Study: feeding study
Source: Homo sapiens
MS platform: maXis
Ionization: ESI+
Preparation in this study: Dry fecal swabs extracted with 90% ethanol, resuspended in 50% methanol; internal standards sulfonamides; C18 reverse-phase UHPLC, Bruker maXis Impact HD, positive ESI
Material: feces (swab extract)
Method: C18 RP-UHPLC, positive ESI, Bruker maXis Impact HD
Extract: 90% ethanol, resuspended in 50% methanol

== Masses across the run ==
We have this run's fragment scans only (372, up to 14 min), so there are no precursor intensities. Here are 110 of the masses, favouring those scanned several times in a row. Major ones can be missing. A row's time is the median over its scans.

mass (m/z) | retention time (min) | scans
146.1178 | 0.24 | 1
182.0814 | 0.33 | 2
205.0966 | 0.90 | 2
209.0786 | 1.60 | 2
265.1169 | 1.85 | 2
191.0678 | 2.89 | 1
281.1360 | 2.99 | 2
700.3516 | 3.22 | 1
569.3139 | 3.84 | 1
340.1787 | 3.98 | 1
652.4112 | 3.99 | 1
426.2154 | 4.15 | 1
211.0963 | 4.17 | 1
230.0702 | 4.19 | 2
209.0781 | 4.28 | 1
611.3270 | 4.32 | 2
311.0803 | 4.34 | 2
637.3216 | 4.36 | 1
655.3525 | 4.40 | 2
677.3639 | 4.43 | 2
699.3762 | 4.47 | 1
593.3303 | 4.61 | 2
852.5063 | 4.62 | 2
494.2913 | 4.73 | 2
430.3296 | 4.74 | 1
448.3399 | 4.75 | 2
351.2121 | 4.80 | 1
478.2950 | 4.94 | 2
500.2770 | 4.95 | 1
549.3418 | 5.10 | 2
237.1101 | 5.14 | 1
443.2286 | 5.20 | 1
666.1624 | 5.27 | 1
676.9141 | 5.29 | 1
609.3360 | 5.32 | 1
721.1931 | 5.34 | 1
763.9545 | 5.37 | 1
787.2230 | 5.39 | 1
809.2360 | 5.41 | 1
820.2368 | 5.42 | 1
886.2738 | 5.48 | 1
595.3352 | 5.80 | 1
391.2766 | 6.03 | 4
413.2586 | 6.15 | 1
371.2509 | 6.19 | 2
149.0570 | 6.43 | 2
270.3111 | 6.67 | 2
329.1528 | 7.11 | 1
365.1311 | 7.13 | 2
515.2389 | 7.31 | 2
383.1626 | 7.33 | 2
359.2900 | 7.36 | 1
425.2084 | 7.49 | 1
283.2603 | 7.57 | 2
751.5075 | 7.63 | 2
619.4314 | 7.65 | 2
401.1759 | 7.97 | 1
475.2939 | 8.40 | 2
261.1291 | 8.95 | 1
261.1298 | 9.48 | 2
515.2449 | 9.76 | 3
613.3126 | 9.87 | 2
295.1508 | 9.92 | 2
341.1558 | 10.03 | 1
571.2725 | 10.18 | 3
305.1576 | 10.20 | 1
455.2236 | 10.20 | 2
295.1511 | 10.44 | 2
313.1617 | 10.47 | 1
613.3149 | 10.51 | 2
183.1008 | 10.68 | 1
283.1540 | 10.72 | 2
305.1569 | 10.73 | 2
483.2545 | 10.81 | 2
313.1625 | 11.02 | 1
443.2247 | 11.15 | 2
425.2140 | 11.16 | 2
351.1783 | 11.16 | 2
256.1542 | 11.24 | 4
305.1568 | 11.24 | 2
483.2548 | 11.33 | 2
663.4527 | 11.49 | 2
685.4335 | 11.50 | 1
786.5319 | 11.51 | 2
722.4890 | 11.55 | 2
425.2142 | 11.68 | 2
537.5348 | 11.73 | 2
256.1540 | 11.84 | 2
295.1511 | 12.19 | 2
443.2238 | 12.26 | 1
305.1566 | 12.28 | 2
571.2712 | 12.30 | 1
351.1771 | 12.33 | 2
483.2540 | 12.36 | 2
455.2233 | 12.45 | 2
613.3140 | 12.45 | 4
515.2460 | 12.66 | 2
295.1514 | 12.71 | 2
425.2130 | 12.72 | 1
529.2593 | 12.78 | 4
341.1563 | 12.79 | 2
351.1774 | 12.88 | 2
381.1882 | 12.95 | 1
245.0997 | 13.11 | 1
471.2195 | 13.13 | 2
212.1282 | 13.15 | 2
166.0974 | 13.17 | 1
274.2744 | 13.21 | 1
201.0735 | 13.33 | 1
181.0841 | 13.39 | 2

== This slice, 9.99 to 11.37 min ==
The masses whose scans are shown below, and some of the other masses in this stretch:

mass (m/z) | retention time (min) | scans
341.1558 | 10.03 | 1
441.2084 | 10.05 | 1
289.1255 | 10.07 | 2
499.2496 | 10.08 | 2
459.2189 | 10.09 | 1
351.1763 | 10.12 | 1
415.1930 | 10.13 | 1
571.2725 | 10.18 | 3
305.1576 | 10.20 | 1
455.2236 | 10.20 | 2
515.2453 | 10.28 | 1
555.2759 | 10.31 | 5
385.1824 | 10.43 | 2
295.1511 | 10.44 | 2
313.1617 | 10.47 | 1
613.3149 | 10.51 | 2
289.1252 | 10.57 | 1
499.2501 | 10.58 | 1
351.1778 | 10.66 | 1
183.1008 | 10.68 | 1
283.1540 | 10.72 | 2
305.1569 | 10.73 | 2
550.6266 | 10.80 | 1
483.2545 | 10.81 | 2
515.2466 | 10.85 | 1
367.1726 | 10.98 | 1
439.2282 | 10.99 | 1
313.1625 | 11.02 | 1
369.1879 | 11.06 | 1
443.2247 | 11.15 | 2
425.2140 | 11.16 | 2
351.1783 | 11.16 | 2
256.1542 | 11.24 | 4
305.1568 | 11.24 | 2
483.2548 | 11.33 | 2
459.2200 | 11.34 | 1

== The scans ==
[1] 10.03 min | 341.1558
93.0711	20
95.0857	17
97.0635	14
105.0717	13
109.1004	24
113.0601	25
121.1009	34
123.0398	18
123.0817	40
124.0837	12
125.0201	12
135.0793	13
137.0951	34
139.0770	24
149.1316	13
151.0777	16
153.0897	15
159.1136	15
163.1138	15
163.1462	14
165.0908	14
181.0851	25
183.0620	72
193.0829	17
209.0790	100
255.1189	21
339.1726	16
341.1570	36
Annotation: Ion C15H26NaO7+, likely [M+Na]+ of C15H26O7; structure open. A better scan would help confirm this. (p = 0.82).
Assigned peaks:
93.0711: C7H9+
95.0857: C7H11+
113.0601: C6H9O2+
121.1009: C9H13+
125.0201: C4H6NaO3+
139.0770: C8H11O2+
165.0908: C10H13O2+
183.0620: C7H12NaO4+
341.1570: C15H26NaO7+ (precursor)

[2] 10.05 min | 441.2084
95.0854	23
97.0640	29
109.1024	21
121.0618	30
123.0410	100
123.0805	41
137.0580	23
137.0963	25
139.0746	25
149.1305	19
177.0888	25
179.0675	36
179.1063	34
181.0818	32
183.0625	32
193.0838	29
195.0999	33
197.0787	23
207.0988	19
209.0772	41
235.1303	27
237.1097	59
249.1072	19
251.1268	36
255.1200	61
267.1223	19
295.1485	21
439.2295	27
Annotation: Ion C20H34NaO9+, likely [M+Na]+ of C20H34O9; structure open. A better scan would help confirm this. (p = 0.79).
Assigned peaks:
95.0854: C7H11+
109.1024: C8H13+
121.0618: C6H10NaO+
137.0963: C9H13O+
177.0888: C9H14NaO2+
179.0675: C8H12NaO3+
179.1063: C11H15O2+
183.0625: C7H12NaO4+
207.0988: C10H16NaO3+
235.1303: C12H20NaO3+
249.1072: C12H18NaO4+
295.1485: C14H24NaO5+

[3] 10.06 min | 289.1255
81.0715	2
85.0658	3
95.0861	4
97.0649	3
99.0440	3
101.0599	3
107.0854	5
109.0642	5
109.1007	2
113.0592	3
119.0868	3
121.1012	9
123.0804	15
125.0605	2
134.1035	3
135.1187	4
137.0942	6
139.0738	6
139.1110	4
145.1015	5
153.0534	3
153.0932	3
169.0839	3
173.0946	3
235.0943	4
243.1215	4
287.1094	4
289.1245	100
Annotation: Losses from the precursor: CH2O2 to 243.1215, 3 H2O to 235.0943, C6H12O6 to 109.0642. Low-mass fragments fit 145.1015 C11H13+, 95.0861 C7H11+, 81.0715 C6H9+. Ranked ion formulas (unconfirmed): C11H22NaO7+ 0.26. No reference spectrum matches.

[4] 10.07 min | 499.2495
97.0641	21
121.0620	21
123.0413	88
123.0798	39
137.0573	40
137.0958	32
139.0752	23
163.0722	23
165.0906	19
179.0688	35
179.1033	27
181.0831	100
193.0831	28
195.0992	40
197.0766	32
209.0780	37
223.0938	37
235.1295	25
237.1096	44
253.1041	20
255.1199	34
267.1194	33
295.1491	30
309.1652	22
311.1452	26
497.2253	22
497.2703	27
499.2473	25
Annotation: Ranked ion formulas (unconfirmed): C23H40NaO10+ 0.09. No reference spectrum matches.

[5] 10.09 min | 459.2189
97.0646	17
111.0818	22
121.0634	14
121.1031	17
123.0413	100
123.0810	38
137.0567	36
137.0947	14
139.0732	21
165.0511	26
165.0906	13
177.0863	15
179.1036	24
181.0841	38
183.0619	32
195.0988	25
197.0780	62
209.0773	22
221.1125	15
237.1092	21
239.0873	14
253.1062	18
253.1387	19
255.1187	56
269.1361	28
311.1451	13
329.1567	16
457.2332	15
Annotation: Low-mass fragments fit 111.0818 C7H11O+. No formula scored well. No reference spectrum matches.

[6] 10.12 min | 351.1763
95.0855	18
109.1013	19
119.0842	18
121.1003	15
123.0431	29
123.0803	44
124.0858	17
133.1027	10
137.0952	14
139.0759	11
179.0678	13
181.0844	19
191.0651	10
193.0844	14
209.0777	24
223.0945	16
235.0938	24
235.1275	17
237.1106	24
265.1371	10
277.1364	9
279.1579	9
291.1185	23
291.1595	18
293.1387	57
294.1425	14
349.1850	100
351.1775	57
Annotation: Ion C17H28NaO6+, likely [M+Na]+ of C17H28O6; structure open. A better scan would help confirm this. (p = 0.70).
Assigned peaks:
95.0855: C7H11+
109.1013: C8H13+
133.1027: C10H13+
139.0759: C8H11O2+
179.0678: C8H12NaO3+
235.0938: C11H16NaO4+
291.1185: C14H20NaO5+ (loss of C3H8O)
351.1775: C17H28NaO6+ (precursor)

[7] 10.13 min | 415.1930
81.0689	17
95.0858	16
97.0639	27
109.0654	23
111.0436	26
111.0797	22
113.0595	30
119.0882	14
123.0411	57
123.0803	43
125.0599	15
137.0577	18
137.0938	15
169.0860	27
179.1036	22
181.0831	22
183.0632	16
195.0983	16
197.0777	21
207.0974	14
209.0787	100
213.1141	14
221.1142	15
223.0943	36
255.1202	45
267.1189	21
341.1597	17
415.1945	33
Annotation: Low-mass fragments fit 95.0858 C7H11+. No formula scored well. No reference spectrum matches.

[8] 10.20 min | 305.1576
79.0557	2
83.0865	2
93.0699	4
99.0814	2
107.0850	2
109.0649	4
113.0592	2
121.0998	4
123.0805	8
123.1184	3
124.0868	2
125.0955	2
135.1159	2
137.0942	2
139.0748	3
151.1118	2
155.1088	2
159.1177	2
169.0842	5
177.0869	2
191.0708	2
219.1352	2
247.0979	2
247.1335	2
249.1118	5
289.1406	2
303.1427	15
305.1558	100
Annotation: Losses from the precursor: C6H12O6 to 125.0955. Low-mass fragments fit 123.1184 C9H15+, 83.0865 C6H11+, 79.0557 C6H7+. Ranked ion formulas (unconfirmed): C14H25O7+ 0.20; C12H26NaO7+ 0.11. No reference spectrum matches.

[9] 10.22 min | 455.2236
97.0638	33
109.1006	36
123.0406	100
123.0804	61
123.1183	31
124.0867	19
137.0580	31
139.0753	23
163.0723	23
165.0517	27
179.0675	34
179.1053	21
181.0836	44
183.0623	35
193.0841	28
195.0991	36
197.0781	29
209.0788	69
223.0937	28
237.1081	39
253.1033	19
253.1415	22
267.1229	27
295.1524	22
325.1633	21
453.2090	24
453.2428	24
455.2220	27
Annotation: Ion C21H36NaO9+, likely [M+Na]+ of C21H36O9; structure open. A better scan would help confirm this. (p = 0.83).
Assigned peaks:
109.1006: C8H13+
123.1183: C9H15+
139.0753: C8H11O2+
163.0723: C8H12NaO2+
165.0517: C7H10NaO3+
179.0675: C8H12NaO3+
183.0623: C7H12NaO4+
223.0937: C10H16NaO4+
253.1033: C11H18NaO5+
455.2220: C21H36NaO9+ (precursor)

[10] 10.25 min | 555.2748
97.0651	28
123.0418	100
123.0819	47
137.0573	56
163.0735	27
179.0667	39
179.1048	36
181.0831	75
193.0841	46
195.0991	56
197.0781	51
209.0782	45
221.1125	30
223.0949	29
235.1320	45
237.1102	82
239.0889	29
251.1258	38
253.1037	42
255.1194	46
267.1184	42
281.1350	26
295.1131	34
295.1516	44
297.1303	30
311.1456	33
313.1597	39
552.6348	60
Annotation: Ranked ion formulas (unconfirmed): C26H44NaO11+ 0.08. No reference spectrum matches.

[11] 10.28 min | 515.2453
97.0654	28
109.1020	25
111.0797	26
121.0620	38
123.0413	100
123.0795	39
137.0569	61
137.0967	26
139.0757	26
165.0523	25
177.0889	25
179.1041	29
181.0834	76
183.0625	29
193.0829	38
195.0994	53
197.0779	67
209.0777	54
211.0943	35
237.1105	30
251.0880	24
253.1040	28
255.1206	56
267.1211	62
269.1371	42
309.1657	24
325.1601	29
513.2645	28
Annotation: Tentative composition C21H35N6O9+. The call may need more than this one scan. (p = 0.61).
Assigned peaks:
97.0654: C6H9O+
109.1020: C8H13+
111.0797: C7H11O+
121.0620: C3H9N2O3+
137.0967: C9H13O+
139.0757: C8H11O2+

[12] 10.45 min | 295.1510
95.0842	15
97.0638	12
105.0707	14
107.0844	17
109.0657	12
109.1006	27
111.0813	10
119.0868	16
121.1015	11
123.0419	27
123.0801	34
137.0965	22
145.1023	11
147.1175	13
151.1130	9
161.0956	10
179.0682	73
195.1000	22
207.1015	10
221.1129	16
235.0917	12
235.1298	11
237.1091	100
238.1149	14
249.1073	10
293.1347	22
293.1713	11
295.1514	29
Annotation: Tentative composition C14H24NaO5+. A better scan would help confirm this. (p = 0.60).
Assigned peaks:
105.0707: C8H9+
109.0657: C7H9O+
109.1006: C8H13+
111.0813: C7H11O+
119.0868: C9H11+
121.1015: C9H13+
137.0965: C9H13O+
145.1023: C11H13+
147.1175: C11H15+
151.1130: C10H15O+
161.0956: C11H13O+
179.0682: C8H12NaO3+
207.1015: C12H15O3+
221.1129: C11H18NaO3+ (loss of C3H6O2)
235.0917: C11H16NaO4+ (loss of C3H8O)
235.1298: C12H20NaO3+ (loss of C2H4O2)
249.1073: C12H18NaO4+ (loss of C2H6O)
295.1514: C14H24NaO5+ (precursor)

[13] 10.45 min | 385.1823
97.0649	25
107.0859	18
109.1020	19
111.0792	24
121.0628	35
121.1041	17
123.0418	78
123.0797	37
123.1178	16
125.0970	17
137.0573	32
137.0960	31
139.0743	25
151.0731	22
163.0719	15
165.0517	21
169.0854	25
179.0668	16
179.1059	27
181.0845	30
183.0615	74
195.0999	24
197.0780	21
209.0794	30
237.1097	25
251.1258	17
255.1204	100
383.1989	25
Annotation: Low-mass fragments fit 123.1178 C9H15+, 109.1020 C8H13+, 107.0859 C8H11+. Ranked ion formulas (unconfirmed): C17H30NaO8+ 0.13. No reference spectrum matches.

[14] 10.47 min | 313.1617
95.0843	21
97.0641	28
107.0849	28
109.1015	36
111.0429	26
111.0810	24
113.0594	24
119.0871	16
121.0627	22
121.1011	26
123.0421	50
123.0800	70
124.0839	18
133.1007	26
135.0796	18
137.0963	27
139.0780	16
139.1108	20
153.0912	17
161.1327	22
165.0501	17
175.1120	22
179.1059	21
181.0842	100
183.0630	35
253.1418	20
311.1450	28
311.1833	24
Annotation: Tentative composition C14H26NaO6+. Another ion of the same compound would help confirm this. (p = 0.54).
Assigned peaks:
97.0641: C6H9O+
107.0849: C8H11+
109.1015: C8H13+
111.0810: C7H11O+
113.0594: C6H9O2+
119.0871: C9H11+
121.0627: C6H10NaO+
121.1011: C9H13+
133.1007: C10H13+
137.0963: C9H13O+
153.0912: C9H13O2+
161.1327: C12H17+
175.1120: C12H15O+
183.0630: C7H12NaO4+
253.1418: C12H22NaO4+ (loss of C2H4O2)

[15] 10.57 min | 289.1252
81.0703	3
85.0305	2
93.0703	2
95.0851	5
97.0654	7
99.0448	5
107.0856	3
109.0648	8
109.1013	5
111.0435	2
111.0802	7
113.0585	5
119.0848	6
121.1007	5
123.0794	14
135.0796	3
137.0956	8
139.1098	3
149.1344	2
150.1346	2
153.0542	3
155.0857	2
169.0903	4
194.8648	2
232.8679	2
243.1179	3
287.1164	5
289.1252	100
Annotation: Losses from the precursor: CH2O2 to 243.1179. Low-mass fragments fit 155.0857 C12H11+, 93.0703 C7H9+, 81.0703 C6H9+. Ranked ion formulas (unconfirmed): C11H22NaO7+ 0.27; C20H17O2+ 0.21. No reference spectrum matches.

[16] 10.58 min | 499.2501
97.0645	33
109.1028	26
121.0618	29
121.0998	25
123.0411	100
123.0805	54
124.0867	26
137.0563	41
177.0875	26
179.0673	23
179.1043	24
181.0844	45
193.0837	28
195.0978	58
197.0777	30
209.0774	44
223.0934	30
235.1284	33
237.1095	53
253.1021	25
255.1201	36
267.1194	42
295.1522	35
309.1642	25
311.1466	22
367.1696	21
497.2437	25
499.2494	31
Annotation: Tentative composition C23H40NaO10+. (p = 0.56).
Assigned peaks:
97.0645: C6H9O+
109.1028: C8H13+
121.0618: C6H10NaO+
177.0875: C9H14NaO2+
179.0673: C8H12NaO3+
179.1043: C9H16NaO2+
223.0934: C10H16NaO4+
235.1284: C12H20NaO3+
309.1642: C15H26NaO5+
367.1696: C17H28NaO7+

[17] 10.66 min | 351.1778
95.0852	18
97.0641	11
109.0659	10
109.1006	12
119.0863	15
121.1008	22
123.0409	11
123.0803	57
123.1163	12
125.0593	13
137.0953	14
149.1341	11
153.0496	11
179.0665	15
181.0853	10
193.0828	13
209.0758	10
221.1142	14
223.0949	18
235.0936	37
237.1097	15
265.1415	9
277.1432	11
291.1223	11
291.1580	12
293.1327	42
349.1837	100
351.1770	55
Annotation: Ion C17H28NaO6+, likely [M+Na]+ of C17H28O6; structure open. A better scan would help confirm this. (p = 0.78).
Assigned peaks:
95.0852: C7H11+
97.0641: C6H9O+
109.0659: C7H9O+
109.1006: C8H13+
119.0863: C9H11+
121.1008: C9H13+
123.1163: C9H15+
125.0593: C7H9O2+
149.1341: C11H17+
179.0665: C8H12NaO3+
221.1142: C11H18NaO3+
235.0936: C11H16NaO4+
291.1223: C14H20NaO5+ (loss of C3H8O)
351.1770: C17H28NaO6+ (precursor)

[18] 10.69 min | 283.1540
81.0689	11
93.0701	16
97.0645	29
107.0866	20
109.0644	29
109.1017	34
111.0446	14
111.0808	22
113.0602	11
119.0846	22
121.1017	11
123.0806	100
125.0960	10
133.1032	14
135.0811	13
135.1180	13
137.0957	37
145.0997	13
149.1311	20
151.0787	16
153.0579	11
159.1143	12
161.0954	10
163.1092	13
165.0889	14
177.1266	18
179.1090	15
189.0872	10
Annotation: [M+H]+ of C15H22O5, probably artemisinin, CC1CCC2C(C)C(=O)OC3OC4(C)CCC1C32OO4. (p = 0.71).
Assigned peaks:
81.0689: C6H9+
93.0701: C7H9+
97.0645: C6H9O+
107.0866: C8H11+
109.0644: C7H9O+
109.1017: C8H13+
111.0446: C6H7O2+
111.0808: C7H11O+
113.0602: C6H9O2+
119.0846: C9H11+
121.1017: C9H13+
125.0960: C8H13O+
135.0811: C9H11O+
135.1180: C10H15+
137.0957: C9H13O+
145.0997: C11H13+
149.1311: C11H17+
161.0954: C11H13O+
177.1266: C12H17O+
Structure candidates for C15H22O5 [M+H]+, most likely first:
71% artemisinin, CC1CCC2C(C)C(=O)OC3OC4(C)CCC1C32OO4
5% CC1CCC2CC(=O)OC3(C)OC4(C)CCC1C23OO4
4% CC1CCC23OOC(C)(O2)C2OC3(C1)C(C)C(=O)C2C
3% CC1COC2OC3(C)CCC4C(C)C(=O)CC1C24OO3
17% not listed

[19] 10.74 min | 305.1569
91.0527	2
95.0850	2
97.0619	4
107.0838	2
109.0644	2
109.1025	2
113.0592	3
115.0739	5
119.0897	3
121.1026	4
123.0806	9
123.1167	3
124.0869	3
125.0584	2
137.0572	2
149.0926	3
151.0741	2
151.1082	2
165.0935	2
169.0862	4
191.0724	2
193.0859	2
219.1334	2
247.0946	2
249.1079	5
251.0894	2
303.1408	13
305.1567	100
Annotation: Low-mass fragments fit 121.1026 C9H13+, 109.1025 C8H13+. Ranked ion formulas (unconfirmed): C12H26NaO7+ 0.21. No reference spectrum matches.

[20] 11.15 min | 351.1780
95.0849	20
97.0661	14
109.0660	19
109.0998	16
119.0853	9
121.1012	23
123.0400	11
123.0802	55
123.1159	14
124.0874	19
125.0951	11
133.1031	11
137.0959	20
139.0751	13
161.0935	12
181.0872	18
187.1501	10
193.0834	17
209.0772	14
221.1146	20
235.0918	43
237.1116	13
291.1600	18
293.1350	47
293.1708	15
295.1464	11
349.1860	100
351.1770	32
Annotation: Tentative composition C17H28NaO6+. A better scan would help confirm this. (p = 0.65).
Assigned peaks:
95.0849: C7H11+
97.0661: C6H9O+
109.0660: C7H9O+
119.0853: C9H11+
121.1012: C9H13+
137.0959: C9H13O+
139.0751: C8H11O2+
161.0935: C9H14NaO+
187.1501: C14H19+
221.1146: C11H18NaO3+
235.0918: C11H16NaO4+
291.1600: C17H23O4+
293.1350: C14H22NaO5+ (loss of C3H6O)
293.1708: C15H26NaO4+ (loss of C2H2O2)
351.1770: C17H28NaO6+ (precursor)

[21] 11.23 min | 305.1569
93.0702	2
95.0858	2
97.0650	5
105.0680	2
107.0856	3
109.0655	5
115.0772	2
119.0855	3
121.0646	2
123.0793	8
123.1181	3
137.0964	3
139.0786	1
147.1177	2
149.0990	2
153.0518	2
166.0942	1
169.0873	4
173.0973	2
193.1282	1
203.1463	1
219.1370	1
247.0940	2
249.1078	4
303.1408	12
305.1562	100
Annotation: Tentative composition C14H25O7+. The call may need more than this one scan. (p = 0.60).
Assigned peaks:
93.0702: C7H9+
95.0858: C7H11+
97.0650: C6H9O+
107.0856: C8H11+
109.0655: C7H9O+
119.0855: C9H11+
121.0646: C8H9O+
123.1181: C9H15+
137.0964: C9H13O+
147.1177: C11H15+
169.0873: C9H13O3+
173.0973: C12H13O+
305.1562: C14H25O7+ (precursor)

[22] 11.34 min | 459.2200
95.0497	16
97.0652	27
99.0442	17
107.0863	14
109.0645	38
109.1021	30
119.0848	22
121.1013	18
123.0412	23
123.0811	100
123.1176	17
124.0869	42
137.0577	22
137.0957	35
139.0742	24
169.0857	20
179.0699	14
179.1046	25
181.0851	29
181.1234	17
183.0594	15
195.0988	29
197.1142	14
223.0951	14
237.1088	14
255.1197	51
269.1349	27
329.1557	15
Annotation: Low-mass fragments fit 123.1176 C9H15+, 109.1021 C8H13+, 107.0863 C8H11+. Ranked ion formulas (unconfirmed): C20H36NaO10+ 0.14. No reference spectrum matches.

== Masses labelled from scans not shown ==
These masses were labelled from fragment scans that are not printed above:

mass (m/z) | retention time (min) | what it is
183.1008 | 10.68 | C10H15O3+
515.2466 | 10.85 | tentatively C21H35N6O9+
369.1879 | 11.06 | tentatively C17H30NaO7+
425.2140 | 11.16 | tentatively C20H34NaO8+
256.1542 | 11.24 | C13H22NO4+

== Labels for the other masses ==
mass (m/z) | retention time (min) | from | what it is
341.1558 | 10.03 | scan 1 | probably C15H26O7 [M+Na]+
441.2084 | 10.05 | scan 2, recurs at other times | probably C20H34O9 [M+Na]+ (perhaps background, or a peak's tail)
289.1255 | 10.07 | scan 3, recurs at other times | no label (perhaps background, or a peak's tail)
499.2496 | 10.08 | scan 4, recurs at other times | no label (perhaps background, or a peak's tail)
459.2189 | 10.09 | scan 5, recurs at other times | no label (perhaps background, or a peak's tail)
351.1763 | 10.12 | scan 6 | probably C17H28O6 [M+Na]+
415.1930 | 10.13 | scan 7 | no label
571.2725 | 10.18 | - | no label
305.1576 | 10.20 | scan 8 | no label
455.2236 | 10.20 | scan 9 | probably C21H36O9 [M+Na]+
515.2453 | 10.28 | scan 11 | tentatively C21H35N6O9+
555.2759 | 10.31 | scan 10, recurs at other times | no label (perhaps background, or a peak's tail)
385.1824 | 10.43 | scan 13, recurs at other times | no label (perhaps background, or a peak's tail)
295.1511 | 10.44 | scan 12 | tentatively C14H24NaO5+
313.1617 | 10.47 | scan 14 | tentatively C14H26NaO6+
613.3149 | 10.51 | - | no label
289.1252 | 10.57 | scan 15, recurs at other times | no label (perhaps background, or a peak's tail)
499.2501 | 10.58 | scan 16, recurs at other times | tentatively C23H40NaO10+ (perhaps background, or a peak's tail)
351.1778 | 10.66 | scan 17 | probably C17H28O6 [M+Na]+
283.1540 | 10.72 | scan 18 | likely artemisinin, C15H22O5 [M+H]+
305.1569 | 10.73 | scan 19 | no label
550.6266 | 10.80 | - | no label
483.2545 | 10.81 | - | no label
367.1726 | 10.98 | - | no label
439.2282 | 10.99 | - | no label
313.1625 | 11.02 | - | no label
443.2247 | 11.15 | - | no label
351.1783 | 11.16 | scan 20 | tentatively C17H28NaO6+
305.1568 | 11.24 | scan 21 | tentatively C14H25O7+
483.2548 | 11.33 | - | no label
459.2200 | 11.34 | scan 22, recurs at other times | no label (perhaps background, or a peak's tail)